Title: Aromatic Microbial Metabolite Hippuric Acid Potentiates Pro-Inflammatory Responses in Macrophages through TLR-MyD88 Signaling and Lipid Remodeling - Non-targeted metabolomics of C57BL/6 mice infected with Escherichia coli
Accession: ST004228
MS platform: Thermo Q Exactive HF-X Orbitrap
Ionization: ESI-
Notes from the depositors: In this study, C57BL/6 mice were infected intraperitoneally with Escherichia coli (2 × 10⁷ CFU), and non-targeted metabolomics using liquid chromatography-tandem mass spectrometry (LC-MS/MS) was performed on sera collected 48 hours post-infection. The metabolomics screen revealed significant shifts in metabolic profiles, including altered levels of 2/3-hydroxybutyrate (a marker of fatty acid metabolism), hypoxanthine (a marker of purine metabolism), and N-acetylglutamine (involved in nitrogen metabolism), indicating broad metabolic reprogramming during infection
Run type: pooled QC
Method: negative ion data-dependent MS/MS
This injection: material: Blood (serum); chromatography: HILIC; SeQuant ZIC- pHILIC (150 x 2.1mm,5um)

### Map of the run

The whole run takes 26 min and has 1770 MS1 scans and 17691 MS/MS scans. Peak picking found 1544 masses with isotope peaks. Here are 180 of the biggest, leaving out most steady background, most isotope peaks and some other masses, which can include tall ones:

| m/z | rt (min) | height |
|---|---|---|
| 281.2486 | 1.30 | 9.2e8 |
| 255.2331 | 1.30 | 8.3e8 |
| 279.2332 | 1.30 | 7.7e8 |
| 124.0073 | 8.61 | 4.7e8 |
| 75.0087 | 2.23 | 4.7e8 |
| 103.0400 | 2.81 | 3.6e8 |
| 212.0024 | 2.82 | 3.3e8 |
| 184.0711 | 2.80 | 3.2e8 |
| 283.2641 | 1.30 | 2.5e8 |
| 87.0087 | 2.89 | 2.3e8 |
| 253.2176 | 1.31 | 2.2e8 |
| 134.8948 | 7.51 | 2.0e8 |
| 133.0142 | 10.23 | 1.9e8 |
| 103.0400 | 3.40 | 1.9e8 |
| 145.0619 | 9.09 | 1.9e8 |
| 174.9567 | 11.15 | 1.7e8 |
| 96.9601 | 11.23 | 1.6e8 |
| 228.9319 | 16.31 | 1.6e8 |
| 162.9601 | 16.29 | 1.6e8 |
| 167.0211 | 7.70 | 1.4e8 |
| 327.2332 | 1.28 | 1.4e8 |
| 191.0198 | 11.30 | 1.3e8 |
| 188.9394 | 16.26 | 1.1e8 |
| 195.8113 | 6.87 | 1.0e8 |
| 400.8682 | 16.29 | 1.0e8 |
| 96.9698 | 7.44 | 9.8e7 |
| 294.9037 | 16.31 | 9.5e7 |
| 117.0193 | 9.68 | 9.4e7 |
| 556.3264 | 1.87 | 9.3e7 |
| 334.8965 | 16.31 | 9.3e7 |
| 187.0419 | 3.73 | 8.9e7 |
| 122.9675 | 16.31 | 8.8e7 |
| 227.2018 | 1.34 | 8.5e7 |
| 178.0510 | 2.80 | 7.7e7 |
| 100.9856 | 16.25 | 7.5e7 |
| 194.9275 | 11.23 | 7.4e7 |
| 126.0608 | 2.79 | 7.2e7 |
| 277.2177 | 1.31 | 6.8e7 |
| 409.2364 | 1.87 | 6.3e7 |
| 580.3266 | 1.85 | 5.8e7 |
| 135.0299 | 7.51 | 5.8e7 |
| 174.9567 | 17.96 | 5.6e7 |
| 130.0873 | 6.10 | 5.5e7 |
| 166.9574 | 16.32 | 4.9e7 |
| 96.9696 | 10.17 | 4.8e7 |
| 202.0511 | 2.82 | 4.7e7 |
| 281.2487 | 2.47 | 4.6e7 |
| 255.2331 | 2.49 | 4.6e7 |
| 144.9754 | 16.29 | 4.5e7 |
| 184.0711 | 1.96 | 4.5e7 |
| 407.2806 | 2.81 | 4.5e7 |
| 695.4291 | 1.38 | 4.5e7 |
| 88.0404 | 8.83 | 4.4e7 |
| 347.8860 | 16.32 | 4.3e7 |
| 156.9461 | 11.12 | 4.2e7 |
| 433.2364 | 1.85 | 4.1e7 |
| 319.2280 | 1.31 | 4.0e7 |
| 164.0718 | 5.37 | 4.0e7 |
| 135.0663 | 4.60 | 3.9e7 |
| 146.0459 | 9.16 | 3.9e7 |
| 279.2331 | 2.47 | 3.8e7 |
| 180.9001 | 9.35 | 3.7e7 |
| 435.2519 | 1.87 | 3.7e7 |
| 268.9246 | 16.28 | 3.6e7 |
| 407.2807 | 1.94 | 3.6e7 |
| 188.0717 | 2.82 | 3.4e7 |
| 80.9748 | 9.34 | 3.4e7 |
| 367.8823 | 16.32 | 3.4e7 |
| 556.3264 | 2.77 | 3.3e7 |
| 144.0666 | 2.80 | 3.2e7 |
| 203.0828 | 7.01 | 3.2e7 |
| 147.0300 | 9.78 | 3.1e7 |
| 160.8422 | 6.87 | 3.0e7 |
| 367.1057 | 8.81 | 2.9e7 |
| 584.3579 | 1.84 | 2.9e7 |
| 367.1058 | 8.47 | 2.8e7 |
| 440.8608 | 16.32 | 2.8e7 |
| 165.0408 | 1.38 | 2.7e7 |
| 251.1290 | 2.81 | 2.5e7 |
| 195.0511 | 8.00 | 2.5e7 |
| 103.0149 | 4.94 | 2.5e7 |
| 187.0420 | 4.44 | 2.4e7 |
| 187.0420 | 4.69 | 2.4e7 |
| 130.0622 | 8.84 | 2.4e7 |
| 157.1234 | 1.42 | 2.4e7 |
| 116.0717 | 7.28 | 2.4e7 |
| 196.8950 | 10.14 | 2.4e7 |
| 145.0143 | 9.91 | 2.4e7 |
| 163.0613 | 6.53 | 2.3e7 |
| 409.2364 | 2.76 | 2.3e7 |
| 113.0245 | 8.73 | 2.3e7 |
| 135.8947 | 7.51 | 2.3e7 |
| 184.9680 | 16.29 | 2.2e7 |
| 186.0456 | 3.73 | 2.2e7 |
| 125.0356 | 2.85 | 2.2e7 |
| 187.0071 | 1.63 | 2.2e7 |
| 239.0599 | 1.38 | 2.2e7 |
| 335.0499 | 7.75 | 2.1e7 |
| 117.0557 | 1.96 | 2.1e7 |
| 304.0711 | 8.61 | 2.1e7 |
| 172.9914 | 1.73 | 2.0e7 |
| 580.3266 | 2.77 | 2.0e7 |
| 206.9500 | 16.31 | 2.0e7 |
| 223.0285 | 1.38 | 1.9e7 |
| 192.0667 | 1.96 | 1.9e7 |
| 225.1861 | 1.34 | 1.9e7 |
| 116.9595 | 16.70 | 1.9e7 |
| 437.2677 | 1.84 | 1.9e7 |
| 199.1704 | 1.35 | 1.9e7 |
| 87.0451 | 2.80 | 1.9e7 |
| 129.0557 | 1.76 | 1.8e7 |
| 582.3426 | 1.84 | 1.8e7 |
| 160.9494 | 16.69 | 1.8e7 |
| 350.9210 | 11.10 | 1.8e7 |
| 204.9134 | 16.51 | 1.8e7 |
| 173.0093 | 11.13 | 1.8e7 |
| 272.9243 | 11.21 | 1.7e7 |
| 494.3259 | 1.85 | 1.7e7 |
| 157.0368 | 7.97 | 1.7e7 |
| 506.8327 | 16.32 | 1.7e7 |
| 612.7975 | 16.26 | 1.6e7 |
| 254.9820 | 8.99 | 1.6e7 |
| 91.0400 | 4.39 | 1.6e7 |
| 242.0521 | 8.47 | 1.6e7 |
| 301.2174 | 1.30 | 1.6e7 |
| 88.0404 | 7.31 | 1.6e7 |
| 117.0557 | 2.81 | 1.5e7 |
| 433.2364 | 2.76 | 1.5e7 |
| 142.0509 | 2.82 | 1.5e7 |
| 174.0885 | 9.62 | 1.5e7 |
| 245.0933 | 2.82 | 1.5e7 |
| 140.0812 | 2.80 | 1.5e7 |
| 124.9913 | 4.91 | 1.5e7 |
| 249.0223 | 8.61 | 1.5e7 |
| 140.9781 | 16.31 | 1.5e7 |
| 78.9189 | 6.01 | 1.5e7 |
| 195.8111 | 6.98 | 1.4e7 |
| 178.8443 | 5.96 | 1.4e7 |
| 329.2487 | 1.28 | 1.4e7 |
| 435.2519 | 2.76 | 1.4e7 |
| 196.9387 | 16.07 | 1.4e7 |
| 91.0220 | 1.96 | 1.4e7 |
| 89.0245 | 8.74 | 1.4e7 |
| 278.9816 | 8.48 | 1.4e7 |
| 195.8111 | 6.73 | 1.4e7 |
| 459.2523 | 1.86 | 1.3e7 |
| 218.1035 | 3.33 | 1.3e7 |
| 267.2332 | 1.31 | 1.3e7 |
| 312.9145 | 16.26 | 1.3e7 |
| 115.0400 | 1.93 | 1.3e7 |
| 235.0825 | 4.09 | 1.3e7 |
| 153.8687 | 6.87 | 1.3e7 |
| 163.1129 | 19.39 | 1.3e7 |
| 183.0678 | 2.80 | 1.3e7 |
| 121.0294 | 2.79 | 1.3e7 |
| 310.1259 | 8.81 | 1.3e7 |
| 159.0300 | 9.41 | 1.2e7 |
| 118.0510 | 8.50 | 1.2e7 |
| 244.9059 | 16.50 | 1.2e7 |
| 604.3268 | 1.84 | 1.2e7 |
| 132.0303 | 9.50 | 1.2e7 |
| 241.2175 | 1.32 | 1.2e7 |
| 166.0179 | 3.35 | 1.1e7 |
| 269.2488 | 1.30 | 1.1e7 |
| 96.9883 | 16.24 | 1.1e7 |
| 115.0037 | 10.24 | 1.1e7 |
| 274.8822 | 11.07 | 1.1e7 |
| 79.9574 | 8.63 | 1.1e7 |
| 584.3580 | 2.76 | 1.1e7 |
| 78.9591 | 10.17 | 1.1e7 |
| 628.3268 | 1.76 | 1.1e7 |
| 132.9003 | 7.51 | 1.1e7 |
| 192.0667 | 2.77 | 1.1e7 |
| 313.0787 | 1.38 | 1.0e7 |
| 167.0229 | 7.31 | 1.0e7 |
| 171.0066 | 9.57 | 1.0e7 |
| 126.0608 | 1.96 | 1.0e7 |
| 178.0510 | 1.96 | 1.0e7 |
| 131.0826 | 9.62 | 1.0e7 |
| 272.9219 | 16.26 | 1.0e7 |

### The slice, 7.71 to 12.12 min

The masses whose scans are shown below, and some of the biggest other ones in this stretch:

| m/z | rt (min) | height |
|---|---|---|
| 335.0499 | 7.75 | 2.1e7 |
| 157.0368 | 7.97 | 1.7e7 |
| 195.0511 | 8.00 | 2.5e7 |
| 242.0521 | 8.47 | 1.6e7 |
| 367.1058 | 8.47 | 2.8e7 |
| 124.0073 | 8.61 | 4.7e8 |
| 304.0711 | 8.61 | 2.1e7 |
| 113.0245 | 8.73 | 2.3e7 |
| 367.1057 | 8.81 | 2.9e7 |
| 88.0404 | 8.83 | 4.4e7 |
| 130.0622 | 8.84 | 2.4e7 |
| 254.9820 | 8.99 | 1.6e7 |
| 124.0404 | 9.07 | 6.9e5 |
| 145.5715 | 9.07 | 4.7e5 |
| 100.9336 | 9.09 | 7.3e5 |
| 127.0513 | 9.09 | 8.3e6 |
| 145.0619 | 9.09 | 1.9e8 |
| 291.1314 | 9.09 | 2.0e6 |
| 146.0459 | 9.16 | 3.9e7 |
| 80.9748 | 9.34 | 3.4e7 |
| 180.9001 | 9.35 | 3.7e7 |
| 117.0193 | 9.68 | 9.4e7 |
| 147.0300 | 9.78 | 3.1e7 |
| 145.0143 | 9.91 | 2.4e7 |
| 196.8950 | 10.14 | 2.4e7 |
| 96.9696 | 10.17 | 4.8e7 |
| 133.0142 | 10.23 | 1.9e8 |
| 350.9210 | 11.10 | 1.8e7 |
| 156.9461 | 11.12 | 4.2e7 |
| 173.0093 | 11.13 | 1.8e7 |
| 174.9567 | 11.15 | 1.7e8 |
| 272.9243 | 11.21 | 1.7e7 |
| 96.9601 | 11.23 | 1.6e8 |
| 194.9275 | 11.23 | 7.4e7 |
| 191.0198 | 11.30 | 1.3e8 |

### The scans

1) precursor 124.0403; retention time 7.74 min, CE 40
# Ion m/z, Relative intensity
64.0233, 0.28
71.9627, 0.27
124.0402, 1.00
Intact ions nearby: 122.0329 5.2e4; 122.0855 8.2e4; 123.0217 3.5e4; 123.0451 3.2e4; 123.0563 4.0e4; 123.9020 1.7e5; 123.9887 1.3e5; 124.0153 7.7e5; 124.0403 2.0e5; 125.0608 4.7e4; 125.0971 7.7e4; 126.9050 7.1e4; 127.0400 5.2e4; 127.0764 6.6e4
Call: Ion formula probably C6H6NO2-. This scan alone may not settle the call. The spectrum may be mixed.

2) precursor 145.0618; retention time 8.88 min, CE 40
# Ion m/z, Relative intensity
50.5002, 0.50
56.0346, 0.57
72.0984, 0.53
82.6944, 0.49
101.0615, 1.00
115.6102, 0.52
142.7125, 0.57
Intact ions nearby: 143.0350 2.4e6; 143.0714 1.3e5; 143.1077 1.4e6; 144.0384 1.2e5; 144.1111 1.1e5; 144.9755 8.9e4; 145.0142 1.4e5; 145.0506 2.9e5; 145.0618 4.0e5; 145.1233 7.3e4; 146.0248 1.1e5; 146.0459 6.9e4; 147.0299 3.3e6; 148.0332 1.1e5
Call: Likely formula C5H10N2O3 ([M-H]-, ion C5H9N2O3-). Some main peaks are unassigned, so the spectrum may be mixed. The spectrum may be mixed.

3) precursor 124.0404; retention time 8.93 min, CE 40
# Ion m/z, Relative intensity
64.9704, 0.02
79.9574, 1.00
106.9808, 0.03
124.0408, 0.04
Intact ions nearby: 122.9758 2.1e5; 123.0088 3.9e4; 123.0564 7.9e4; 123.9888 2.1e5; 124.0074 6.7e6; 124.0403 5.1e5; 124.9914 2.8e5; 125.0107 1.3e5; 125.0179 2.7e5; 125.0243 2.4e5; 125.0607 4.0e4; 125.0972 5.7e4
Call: Ion formula probably C6H6NO2-. This scan alone may not settle the call. The spectrum may be mixed.

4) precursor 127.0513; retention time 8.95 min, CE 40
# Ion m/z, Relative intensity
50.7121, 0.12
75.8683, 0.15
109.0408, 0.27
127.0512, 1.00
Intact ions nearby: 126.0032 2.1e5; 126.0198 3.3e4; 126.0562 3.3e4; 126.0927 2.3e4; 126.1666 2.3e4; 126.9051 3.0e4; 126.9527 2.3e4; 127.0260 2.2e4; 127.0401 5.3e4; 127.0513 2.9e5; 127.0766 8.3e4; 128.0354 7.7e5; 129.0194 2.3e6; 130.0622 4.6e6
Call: Ion formula probably C5H7N2O2-. This ion alone may not settle the call.

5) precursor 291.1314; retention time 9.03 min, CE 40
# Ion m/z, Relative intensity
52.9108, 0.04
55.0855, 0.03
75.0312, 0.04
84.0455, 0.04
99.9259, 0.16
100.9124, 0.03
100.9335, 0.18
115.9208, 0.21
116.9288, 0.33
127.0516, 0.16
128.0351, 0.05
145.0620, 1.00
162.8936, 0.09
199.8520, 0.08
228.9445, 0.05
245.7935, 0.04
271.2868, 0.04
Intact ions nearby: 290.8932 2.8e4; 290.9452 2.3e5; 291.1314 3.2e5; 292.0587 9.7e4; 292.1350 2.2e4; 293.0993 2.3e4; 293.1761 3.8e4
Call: Comes out with scan 2, and the two masses fit one molecule, C5H10N2O3, as [M-H]- there and [2M-H]- here. Going by this scan only: The ion at 145.0620 would be the monomer if this is a proton-bound dimer.

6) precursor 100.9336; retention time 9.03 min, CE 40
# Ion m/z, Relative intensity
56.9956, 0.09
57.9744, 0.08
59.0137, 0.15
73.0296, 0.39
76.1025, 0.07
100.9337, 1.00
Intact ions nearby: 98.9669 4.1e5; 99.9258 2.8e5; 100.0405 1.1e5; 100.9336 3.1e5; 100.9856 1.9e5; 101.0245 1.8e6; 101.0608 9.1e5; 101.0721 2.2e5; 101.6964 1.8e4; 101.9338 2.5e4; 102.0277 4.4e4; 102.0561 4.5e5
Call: Unassigned. The spectrum may be mixed.

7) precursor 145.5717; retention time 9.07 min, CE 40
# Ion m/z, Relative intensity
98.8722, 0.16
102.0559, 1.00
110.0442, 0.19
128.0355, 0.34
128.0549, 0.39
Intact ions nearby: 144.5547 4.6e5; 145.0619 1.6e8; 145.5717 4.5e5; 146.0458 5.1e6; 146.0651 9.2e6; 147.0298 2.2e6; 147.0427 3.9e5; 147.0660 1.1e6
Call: Unassigned. The spectrum may be mixed.

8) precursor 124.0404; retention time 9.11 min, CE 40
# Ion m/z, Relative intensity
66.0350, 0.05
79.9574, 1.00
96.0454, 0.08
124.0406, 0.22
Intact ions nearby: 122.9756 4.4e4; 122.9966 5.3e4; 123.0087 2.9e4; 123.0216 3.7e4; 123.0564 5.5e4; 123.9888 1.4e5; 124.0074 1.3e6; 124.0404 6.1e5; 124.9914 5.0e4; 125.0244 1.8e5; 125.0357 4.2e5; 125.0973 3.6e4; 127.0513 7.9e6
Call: Likely formula C6H7NO2 ([M-H]-, ion C6H6NO2-). The spectrum may be mixed.

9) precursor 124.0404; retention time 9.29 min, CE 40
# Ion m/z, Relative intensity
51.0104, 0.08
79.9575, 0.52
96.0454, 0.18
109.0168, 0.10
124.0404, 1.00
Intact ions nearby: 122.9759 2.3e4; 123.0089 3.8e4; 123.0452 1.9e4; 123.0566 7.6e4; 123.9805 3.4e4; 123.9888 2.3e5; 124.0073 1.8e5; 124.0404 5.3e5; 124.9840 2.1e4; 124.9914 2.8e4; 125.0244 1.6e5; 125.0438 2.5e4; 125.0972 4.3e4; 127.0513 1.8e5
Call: Likely formula C6H7NO2 ([M-H]-, ion C6H6NO2-).

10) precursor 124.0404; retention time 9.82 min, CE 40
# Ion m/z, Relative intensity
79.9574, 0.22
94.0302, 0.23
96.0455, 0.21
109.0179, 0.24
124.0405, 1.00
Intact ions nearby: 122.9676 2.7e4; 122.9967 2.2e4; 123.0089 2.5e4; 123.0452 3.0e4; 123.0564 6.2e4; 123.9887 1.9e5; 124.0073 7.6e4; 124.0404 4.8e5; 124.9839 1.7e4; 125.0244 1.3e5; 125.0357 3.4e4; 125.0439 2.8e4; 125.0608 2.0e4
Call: Likely formula C6H7NO2 ([M-H]-, ion C6H6NO2-). (p = 0.99).
Peak formulas, by exact mass:
  m/z 124.0405 precursor
  m/z 109.0179 C5H3NO2-•
  m/z 96.0455 C5H6NO- loss of CO
  m/z 94.0302 C5H4NO- loss of CH2O
Chance of each structure for C6H7NO2 [M-H]-:
  5-(hydroxymethyl)-1H-pyrrole-2-carbaldehyde, O=Cc1ccc(CO)[nH]1, p=0.04
  1-methyl-2H-pyridine-3,6-dione, CN1CC(=O)C=CC1=O, p=0.03
  3-hydroxy-1-methylpyridin-2-one, Cn1cccc(O)c1=O, p=0.03
  1,3-dimethyl-2,5-dihydro-1H-pyrrole-2,5-dione, CC1=CC(=O)N(C)C1=O, p=0.03
  something else, p=0.87

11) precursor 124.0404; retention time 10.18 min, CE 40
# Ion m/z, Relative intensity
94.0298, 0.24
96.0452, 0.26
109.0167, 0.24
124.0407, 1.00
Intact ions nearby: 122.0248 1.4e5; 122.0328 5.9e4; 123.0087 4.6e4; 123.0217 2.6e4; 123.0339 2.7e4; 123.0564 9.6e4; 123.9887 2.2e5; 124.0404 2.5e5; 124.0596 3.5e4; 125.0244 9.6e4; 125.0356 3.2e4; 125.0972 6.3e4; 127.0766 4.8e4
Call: Likely formula C6H7NO2 ([M-H]-, ion C6H6NO2-). (p = 0.93).
Peak formulas, by exact mass:
  m/z 124.0407 precursor
  m/z 109.0167 C5H3NO2-•
  m/z 96.0452 C5H6NO- loss of CO
  m/z 94.0298 C5H4NO- loss of CH2O
Chance of each structure for C6H7NO2 [M-H]-:
  5-(hydroxymethyl)-1H-pyrrole-2-carbaldehyde, O=Cc1ccc(CO)[nH]1, p=0.09
  3-hydroxy-2-methyl-3H-pyridin-4-one, CC1=NC=CC(=O)C1O, p=0.03
  something else, p=0.88

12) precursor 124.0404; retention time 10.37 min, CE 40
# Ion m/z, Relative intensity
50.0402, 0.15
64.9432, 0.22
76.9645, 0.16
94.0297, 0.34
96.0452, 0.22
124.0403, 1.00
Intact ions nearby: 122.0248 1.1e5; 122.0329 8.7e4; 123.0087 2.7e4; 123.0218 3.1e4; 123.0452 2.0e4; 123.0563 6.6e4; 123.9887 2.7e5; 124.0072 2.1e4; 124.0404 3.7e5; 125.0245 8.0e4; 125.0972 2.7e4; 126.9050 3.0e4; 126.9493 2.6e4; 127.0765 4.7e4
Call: Likely formula C6H7NO2 ([M-H]-, ion C6H6NO2-). (p = 0.84).
Peak formulas, by exact mass:
  m/z 124.0403 precursor
  m/z 96.0452 C5H6NO- loss of CO
  m/z 94.0297 C5H4NO- loss of CH2O
Chance of each structure for C6H7NO2 [M-H]-:
  6-(hydroxymethyl)pyridin-3-ol, OCc1ccc(O)cn1, p=0.29
  something else, p=0.71

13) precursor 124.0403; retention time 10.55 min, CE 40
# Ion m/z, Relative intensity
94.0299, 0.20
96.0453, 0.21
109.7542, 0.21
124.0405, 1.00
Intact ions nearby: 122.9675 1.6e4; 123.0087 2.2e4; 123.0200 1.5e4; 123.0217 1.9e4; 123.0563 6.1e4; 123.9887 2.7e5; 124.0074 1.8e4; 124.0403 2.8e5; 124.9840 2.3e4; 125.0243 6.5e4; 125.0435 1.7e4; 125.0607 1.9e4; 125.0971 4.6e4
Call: Likely formula C6H7NO2 ([M-H]-, ion C6H6NO2-). (p = 0.98) The spectrum may be mixed.
Peak formulas, by exact mass:
  m/z 124.0405 precursor
  m/z 96.0453 C5H6NO- loss of CO
  m/z 94.0299 C5H4NO- loss of CH2O
Chance of each structure for C6H7NO2 [M-H]-:
  5-(hydroxymethyl)-1H-pyrrole-2-carbaldehyde, O=Cc1ccc(CO)[nH]1, p=0.13
  4-(hydroxymethyl)-1H-pyrrole-2-carbaldehyde, O=Cc1cc(CO)c[nH]1, p=0.03
  something else, p=0.84

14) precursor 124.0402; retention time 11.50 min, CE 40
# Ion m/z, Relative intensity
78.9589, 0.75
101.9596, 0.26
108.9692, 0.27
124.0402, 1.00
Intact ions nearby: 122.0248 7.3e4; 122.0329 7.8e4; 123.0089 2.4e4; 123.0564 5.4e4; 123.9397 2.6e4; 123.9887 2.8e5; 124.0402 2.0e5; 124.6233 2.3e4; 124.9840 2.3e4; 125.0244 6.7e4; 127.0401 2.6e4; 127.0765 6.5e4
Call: Ion formula C6H6NO2-; adduct and structure open. This scan alone may not settle the call. Some main peaks are unassigned, so the spectrum may be mixed. The spectrum may be mixed.

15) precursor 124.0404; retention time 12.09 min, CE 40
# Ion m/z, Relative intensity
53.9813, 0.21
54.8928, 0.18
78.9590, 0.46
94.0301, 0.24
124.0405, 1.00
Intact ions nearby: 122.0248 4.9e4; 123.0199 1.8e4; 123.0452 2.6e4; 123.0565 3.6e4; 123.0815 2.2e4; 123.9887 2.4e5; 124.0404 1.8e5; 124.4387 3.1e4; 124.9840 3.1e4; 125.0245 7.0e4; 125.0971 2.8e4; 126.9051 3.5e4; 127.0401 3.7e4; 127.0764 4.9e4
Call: Ion formula probably C6H6NO2-. The spectrum may be mixed.

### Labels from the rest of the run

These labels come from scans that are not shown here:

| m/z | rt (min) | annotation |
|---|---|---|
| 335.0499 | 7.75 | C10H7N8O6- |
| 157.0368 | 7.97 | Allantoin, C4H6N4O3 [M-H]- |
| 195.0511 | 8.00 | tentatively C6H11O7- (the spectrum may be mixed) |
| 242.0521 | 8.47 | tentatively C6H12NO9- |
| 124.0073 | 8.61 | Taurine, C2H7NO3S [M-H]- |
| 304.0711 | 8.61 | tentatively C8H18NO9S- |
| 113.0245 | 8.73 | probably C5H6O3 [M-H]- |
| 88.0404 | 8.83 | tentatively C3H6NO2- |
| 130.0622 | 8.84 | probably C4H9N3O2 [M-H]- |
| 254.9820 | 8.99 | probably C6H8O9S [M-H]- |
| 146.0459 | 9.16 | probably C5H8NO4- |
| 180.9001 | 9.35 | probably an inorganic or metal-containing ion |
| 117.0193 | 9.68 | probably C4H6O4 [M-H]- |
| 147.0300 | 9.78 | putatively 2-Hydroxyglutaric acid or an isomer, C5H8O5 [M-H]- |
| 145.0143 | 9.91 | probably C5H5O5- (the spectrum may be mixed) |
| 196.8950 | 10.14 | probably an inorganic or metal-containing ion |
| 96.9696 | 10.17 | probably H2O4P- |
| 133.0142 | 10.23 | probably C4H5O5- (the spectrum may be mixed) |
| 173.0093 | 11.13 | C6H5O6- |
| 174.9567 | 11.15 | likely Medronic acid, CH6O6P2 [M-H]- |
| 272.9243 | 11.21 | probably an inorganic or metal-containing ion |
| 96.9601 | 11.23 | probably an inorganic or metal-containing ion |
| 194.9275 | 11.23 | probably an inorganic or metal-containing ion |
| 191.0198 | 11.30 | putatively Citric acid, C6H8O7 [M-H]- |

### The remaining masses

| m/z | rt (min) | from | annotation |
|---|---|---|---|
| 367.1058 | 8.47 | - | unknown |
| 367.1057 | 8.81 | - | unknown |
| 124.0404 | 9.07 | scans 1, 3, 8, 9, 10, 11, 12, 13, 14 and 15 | probably C6H7NO2 [M-H]- (the spectrum may be mixed) |
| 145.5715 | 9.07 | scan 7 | unknown |
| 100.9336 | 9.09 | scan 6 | unknown |
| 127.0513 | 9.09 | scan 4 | tentatively C5H7N2O2- |
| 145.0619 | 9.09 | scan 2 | probably C5H10N2O3 [M-H]- (the spectrum may be mixed) |
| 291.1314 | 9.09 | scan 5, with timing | probably [2M-H]- of the molecule that gives 145.0619 (C5H10N2O3) |
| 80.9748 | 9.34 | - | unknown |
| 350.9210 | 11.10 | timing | probably [2M-H]- of the molecule that gives 174.9567 (likely Medronic acid) |
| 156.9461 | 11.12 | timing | probably [M-H-H2O]- of the molecule that gives 174.9567 (likely Medronic acid) |

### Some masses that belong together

- At 9.09 min, 2 masses probably come from one molecule, C5H10N2O3: 145.0619 [M-H]- and 291.1314 [2M-H]-.
- At 11.15 min, 3 masses probably come from one molecule, likely Medronic acid (CH6O6P2): 174.9567 [M-H]-, 156.9461 [M-H-H2O]- and 350.9210 [2M-H]-.